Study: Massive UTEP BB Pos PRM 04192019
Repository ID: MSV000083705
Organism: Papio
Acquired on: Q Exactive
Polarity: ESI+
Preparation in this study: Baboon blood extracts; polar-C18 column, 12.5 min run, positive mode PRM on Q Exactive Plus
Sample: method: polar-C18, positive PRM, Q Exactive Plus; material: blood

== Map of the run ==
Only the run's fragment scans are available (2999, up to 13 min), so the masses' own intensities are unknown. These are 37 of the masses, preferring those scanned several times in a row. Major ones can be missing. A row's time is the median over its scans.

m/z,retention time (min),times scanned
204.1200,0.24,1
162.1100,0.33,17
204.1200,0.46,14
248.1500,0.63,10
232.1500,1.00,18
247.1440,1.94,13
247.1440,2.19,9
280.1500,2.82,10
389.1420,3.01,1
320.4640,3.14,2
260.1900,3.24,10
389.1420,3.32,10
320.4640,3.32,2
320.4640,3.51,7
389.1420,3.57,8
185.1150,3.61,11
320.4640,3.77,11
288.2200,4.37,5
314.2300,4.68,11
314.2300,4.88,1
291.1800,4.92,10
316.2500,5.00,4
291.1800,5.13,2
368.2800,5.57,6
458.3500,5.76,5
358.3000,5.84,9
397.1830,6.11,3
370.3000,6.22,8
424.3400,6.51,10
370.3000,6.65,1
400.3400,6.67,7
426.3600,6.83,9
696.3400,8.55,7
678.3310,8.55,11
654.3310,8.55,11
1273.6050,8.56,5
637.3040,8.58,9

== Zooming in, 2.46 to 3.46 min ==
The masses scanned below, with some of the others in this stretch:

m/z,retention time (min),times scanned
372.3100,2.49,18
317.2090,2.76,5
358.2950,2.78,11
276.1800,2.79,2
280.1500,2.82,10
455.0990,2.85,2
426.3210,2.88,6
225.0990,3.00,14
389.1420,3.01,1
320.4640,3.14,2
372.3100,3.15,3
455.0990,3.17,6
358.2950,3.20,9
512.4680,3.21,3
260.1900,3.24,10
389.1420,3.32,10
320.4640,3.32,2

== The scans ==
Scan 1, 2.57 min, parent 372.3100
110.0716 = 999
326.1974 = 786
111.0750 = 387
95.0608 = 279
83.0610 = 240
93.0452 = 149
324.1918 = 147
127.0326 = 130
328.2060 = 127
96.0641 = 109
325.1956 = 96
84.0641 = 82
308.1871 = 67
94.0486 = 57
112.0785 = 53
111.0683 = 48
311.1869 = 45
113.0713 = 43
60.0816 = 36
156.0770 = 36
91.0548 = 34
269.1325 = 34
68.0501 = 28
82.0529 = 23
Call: Ion formula probably C21H42NO4+. This scan alone may not settle the call.

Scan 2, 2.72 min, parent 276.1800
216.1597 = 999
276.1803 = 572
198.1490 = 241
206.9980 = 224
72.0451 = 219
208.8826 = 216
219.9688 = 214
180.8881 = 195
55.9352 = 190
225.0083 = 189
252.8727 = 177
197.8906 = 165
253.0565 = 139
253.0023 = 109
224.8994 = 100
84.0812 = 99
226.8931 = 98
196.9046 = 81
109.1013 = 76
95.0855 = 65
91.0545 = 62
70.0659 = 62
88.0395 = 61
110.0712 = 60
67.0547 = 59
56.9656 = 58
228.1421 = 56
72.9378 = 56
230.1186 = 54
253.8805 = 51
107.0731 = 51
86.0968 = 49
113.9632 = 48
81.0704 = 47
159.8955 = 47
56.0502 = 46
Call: C13H26NO5+; most likely C13H25NO5 as [M+H]+. No structure assigned.

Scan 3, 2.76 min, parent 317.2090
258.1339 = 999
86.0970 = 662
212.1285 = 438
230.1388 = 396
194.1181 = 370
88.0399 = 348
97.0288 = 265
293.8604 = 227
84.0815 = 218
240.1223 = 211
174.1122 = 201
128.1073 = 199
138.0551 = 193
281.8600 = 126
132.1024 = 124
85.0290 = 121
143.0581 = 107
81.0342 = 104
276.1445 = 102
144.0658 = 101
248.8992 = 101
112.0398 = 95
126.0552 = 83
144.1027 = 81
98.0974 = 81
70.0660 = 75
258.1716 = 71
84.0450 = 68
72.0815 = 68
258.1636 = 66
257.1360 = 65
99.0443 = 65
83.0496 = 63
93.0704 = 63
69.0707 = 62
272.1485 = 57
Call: C15H29N2O5+; most likely C15H28N2O5 as [M+H]+. No structure assigned. Likely class: Carboxylic acids and derivatives. This scan alone may not settle the call.
Peak assignments: 272.1485: C13H22NO5+ loss of C2H7N | 258.1716: C13H24NO4+ loss of C2H5NO | 258.1339: C12H20NO5+ loss of C3H9N | 240.1223: C12H18NO4+ | 230.1388: C11H20NO4+ loss of C4H9NO | 212.1285: C11H18NO3+ | 174.1122: C8H16NO3+ | 144.1027: C7H14NO2+ | 144.0658: C6H10NO3+ | 138.0551: C7H8NO2+ | 132.1024: C6H14NO2+ | 128.1073: C7H14NO+ | 126.0552: C6H8NO2+ | 112.0398: C5H6NO2+ | 99.0443: C5H7O2+ | 98.0974: C6H12N+ | 97.0288: C5H5O2+ | 93.0704: C7H9+ | 88.0399: C3H6NO2+ | 86.0970: C5H12N+ | 85.0290: C4H5O2+ | 84.0815: C5H10N+ | 84.0450: C4H6NO+ | 83.0496: C5H7O+ | 81.0342: C5H5O+ | 72.0815: C4H10N+ | 70.0660: C4H8N+ | 69.0707: C5H9+
Candidates for C15H28N2O5 [M+H]+, with the chance of each: 9-[[(5S)-5-amino-5-carboxypentyl]amino]-9-oxononanoic acid, NC(CCCCNC(=O)CCCCCCCC(=O)O)C(=O)O 0.28 | 9-[[(1S)-5-amino-1-carboxypentyl]amino]-9-oxononanoic acid, NCCCCC(NC(=O)CCCCCCCC(=O)O)C(=O)O (in silico) 0.10 | none of these 0.62

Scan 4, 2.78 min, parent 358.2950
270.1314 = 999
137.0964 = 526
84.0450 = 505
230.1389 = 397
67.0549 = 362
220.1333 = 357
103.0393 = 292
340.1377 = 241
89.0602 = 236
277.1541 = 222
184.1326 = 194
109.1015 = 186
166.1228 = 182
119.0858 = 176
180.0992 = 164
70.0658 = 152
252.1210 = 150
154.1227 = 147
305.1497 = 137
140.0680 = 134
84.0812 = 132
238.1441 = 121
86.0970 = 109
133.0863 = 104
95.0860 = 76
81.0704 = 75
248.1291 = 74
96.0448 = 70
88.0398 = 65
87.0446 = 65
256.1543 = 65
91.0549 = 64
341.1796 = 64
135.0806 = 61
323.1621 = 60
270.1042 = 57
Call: Ion formula probably C20H40NO4+.
Peak assignments: 230.1389: C11H20NO4+ | 184.1326: C10H18NO2+ | 166.1228: C10H16NO+ | 154.1227: C9H16NO+ | 137.0964: C9H13O+ | 135.0806: C9H11O+ | 119.0858: C9H11+ | 109.1015: C8H13+ | 103.0393: C4H7O3+ | 96.0448: C5H6NO+ | 95.0860: C7H11+ | 91.0549: C7H7+ | 88.0398: C3H6NO2+ | 87.0446: C4H7O2+ | 86.0970: C5H12N+ | 84.0812: C5H10N+ | 84.0450: C4H6NO+ | 81.0704: C6H9+ | 70.0658: C4H8N+ | 67.0549: C5H7+

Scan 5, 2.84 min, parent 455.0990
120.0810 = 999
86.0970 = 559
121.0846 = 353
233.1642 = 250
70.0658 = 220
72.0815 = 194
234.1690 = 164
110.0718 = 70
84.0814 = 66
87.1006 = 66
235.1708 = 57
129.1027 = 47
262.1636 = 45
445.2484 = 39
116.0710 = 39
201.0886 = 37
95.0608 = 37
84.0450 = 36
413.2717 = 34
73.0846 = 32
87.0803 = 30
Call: Fragments with one fitting formula: 120.0810 C8H10N+, 86.0970 C5H12N+, 84.0814 C5H10N+, 72.0815 C4H10N+, 70.0658 C4H8N+. Often a marker: 120.0810 (phenylalanine immonium), 86.0970 (leucine or isoleucine immonium), 70.0658 (proline immonium); isomers are possible. No confident formula. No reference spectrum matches.

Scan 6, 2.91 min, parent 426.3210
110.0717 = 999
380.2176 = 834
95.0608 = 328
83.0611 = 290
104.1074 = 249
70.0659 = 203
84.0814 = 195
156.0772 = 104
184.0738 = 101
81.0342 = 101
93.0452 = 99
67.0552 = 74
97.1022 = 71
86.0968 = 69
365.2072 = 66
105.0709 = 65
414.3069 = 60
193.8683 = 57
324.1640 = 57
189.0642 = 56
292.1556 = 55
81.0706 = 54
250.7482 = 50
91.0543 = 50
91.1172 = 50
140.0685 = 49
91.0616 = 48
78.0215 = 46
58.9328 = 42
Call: Ion formula probably C24H44NO5+. This spectrum alone may not be enough to confirm it.
Peak assignments: 105.0709: C8H9+ | 97.1022: C7H13+ | 91.0543: C7H7+ | 81.0706: C6H9+ | 81.0342: C5H5O+ | 67.0552: C5H7+

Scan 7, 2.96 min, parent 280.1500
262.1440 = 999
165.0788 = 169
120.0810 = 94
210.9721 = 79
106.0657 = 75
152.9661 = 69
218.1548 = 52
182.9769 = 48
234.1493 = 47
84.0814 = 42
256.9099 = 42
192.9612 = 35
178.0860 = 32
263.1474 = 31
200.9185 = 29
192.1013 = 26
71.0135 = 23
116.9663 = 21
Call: Likely inorganic or metal-containing ion. This scan alone may not settle the call.

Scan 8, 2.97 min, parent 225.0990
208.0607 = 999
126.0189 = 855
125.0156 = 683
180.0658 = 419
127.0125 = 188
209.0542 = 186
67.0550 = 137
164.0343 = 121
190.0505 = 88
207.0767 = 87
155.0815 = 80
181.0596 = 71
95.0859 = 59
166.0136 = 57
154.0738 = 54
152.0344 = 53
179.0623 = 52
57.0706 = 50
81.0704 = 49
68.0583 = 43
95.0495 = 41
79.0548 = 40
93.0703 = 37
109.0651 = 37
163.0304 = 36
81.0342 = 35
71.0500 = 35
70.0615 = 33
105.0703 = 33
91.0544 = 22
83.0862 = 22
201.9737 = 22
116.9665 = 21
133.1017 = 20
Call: Fragments with one fitting formula: 126.0189 C5H4NO3+, 95.0859 C7H11+, 67.0550 C5H7+. No confident formula. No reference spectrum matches.

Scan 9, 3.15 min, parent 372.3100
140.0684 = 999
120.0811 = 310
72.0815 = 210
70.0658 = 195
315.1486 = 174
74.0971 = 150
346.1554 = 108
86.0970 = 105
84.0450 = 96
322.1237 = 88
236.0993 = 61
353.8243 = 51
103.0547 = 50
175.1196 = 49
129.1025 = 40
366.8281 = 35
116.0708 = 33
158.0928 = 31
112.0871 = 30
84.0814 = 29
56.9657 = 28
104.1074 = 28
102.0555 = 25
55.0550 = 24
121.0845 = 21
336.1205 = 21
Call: Ion formula probably C21H42NO4+. This scan alone may not settle the call. Much of the strong signal is not assigned to this ion.

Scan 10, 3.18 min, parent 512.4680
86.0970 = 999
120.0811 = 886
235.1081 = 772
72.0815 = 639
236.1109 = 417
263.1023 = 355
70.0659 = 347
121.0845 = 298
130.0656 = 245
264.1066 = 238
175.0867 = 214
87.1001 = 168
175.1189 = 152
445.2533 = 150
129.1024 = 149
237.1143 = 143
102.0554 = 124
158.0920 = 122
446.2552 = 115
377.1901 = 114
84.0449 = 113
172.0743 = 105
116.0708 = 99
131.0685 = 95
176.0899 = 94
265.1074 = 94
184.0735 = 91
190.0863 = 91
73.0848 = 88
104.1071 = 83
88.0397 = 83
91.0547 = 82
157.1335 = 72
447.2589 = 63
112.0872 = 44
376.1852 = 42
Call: Fragments with one fitting formula: 130.0656 C9H8N+, 120.0811 C8H10N+, 116.0708 C5H10NO2+, 104.1071 C5H14NO+, 102.0554 C4H8NO2+, 91.0547 C7H7+, 88.0397 C3H6NO2+, 86.0970 C5H12N+, 84.0449 C4H6NO+, 72.0815 C4H10N+, 70.0659 C4H8N+. Often a marker: 130.0656 (indole methylene), 120.0811 (phenylalanine immonium), 70.0659 (proline immonium); isomers are possible. No confident formula. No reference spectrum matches.

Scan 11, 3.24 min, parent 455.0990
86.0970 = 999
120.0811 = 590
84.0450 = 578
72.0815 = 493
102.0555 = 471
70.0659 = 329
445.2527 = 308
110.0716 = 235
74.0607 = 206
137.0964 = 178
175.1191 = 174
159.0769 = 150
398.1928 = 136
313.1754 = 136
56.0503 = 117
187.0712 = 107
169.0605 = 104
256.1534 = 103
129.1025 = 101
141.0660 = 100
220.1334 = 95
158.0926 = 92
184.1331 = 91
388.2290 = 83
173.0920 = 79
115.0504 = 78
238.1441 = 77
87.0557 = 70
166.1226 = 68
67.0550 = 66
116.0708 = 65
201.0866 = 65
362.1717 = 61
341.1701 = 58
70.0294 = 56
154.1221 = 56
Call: Fragments with one fitting formula: 120.0811 C8H10N+, 116.0708 C5H10NO2+, 102.0555 C4H8NO2+, 87.0557 C3H7N2O+, 86.0970 C5H12N+, 84.0450 C4H6NO+, 74.0607 C3H8NO+, 72.0815 C4H10N+, 70.0659 C4H8N+, 70.0294 C3H4NO+, 67.0550 C5H7+, 56.0503 C3H6N+. Often a marker: 120.0811 (phenylalanine immonium), 86.0970 (leucine or isoleucine immonium), 84.0450 (glutamate or glutamine fragment); isomers are possible. No confident formula. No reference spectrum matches.

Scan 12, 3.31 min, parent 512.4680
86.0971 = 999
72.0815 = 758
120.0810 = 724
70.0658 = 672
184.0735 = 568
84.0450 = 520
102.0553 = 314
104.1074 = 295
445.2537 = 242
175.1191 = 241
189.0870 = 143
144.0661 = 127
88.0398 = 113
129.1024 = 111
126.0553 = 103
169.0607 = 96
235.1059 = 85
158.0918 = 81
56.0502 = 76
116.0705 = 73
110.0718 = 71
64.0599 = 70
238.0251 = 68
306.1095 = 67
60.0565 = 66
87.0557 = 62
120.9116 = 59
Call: Ranked ion formulas (unconfirmed): C31H62NO4+ 0.67. Under C31H62NO4+: peaks explained: 144.0661 C6H10NO3+, 126.0553 C6H8NO2+, 120.0810 C8H10N+, 116.0705 C5H10NO2+, 104.1074 C5H14NO+, 102.0553 C4H8NO2+, 88.0398 C3H6NO2+, 86.0971 C5H12N+, 84.0450 C4H6NO+, 72.0815 C4H10N+, 70.0658 C4H8N+, 56.0502 C3H6N+. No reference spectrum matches.

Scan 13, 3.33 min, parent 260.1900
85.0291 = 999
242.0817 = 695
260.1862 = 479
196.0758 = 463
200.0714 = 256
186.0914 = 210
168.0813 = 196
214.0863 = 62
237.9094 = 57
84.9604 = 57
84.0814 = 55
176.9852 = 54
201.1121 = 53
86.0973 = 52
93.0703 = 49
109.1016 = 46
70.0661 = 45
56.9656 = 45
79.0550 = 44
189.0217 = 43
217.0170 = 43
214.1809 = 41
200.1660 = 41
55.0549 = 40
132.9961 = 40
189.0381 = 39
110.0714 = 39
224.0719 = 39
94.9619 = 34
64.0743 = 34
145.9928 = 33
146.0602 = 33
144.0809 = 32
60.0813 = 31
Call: Fragments with one fitting formula: 86.0973 C5H12N+, 84.0814 C5H10N+. No confident formula. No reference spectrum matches.

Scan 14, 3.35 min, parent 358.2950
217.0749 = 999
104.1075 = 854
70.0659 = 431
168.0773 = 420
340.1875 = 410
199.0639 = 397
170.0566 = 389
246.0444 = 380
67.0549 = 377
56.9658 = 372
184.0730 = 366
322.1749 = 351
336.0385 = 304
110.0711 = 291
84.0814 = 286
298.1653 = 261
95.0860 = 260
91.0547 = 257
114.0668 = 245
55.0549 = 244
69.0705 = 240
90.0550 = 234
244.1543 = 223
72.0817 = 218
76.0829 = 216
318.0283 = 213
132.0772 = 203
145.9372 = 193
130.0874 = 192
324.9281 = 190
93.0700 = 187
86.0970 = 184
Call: Fragments with one fitting formula: 104.1075 C5H14NO+, 95.0860 C7H11+, 93.0700 C7H9+, 91.0547 C7H7+, 90.0550 C3H8NO2+, 86.0970 C5H12N+, 84.0814 C5H10N+, 72.0817 C4H10N+, 70.0659 C4H8N+, 69.0705 C5H9+, 67.0549 C5H7+, 55.0549 C4H7+. Often a marker: 104.1075 (choline), 91.0547 (benzyl or tropylium), 84.0814 (lysine or pipecolate immonium); isomers are possible. No confident formula. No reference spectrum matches.

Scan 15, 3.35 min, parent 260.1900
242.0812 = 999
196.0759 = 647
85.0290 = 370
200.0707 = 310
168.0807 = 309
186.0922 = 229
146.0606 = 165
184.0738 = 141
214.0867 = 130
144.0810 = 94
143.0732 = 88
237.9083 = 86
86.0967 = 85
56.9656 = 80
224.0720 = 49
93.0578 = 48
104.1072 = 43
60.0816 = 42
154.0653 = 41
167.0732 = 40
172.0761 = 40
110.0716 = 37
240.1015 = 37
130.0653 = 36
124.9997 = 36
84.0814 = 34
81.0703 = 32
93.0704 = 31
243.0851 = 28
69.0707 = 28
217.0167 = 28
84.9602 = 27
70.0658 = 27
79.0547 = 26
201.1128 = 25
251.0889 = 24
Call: Fragments with one fitting formula: 86.0967 C5H12N+. No confident formula. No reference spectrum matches.

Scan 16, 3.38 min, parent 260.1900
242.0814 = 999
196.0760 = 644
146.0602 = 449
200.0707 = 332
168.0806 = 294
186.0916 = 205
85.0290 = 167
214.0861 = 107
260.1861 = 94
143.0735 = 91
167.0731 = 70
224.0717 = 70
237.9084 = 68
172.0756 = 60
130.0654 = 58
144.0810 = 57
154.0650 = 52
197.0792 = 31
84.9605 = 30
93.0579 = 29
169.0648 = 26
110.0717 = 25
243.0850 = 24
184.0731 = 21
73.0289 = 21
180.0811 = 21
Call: No confident formula. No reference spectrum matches.

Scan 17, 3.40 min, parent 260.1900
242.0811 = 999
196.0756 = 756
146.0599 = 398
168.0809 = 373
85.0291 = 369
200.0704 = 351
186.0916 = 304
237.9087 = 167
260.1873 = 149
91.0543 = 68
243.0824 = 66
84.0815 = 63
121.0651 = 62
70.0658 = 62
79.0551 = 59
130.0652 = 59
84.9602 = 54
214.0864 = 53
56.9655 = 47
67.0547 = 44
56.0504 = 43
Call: Fragments with one fitting formula: 84.0815 C5H10N+, 70.0658 C4H8N+. No confident formula. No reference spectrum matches.

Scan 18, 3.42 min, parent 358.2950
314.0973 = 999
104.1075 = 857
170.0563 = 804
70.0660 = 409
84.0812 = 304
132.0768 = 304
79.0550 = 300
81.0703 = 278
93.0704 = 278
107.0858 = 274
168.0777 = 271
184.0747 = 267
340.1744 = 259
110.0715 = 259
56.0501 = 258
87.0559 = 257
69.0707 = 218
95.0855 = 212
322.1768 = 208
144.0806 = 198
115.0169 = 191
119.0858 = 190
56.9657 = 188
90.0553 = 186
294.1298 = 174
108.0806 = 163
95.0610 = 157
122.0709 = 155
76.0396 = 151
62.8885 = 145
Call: Ion formula probably C20H40NO4+. This scan alone may not settle the call.
Peak assignments: 119.0858: C9H11+ | 107.0858: C8H11+ | 95.0855: C7H11+ | 93.0704: C7H9+ | 81.0703: C6H9+ | 79.0550: C6H7+ | 69.0707: C5H9+

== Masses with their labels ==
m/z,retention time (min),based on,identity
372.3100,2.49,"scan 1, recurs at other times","tentatively C21H42NO4+ (perhaps background, or a peak's tail)"
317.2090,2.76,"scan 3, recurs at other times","probably C15H28N2O5 [M+H]+ (perhaps background, or a peak's tail)"
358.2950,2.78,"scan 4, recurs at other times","tentatively C20H40NO4+ (perhaps background, or a peak's tail)"
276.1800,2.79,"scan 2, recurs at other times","probably C13H25NO5 [M+H]+ (perhaps background, or a peak's tail)"
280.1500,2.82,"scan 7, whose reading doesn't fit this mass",no label
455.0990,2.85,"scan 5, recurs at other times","no label (perhaps background, or a peak's tail)"
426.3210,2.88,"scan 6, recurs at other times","tentatively C24H44NO5+ (perhaps background, or a peak's tail)"
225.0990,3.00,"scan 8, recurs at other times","no label (perhaps background, or a peak's tail)"
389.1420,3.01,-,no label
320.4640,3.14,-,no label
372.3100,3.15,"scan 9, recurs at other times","tentatively C21H42NO4+ (the spectrum may be mixed) (perhaps background, or a peak's tail)"
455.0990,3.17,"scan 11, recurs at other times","no label (perhaps background, or a peak's tail)"
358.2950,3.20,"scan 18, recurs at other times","tentatively C20H40NO4+ (perhaps background, or a peak's tail)"
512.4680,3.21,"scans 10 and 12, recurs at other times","no label (perhaps background, or a peak's tail)"
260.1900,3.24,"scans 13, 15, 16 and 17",no label
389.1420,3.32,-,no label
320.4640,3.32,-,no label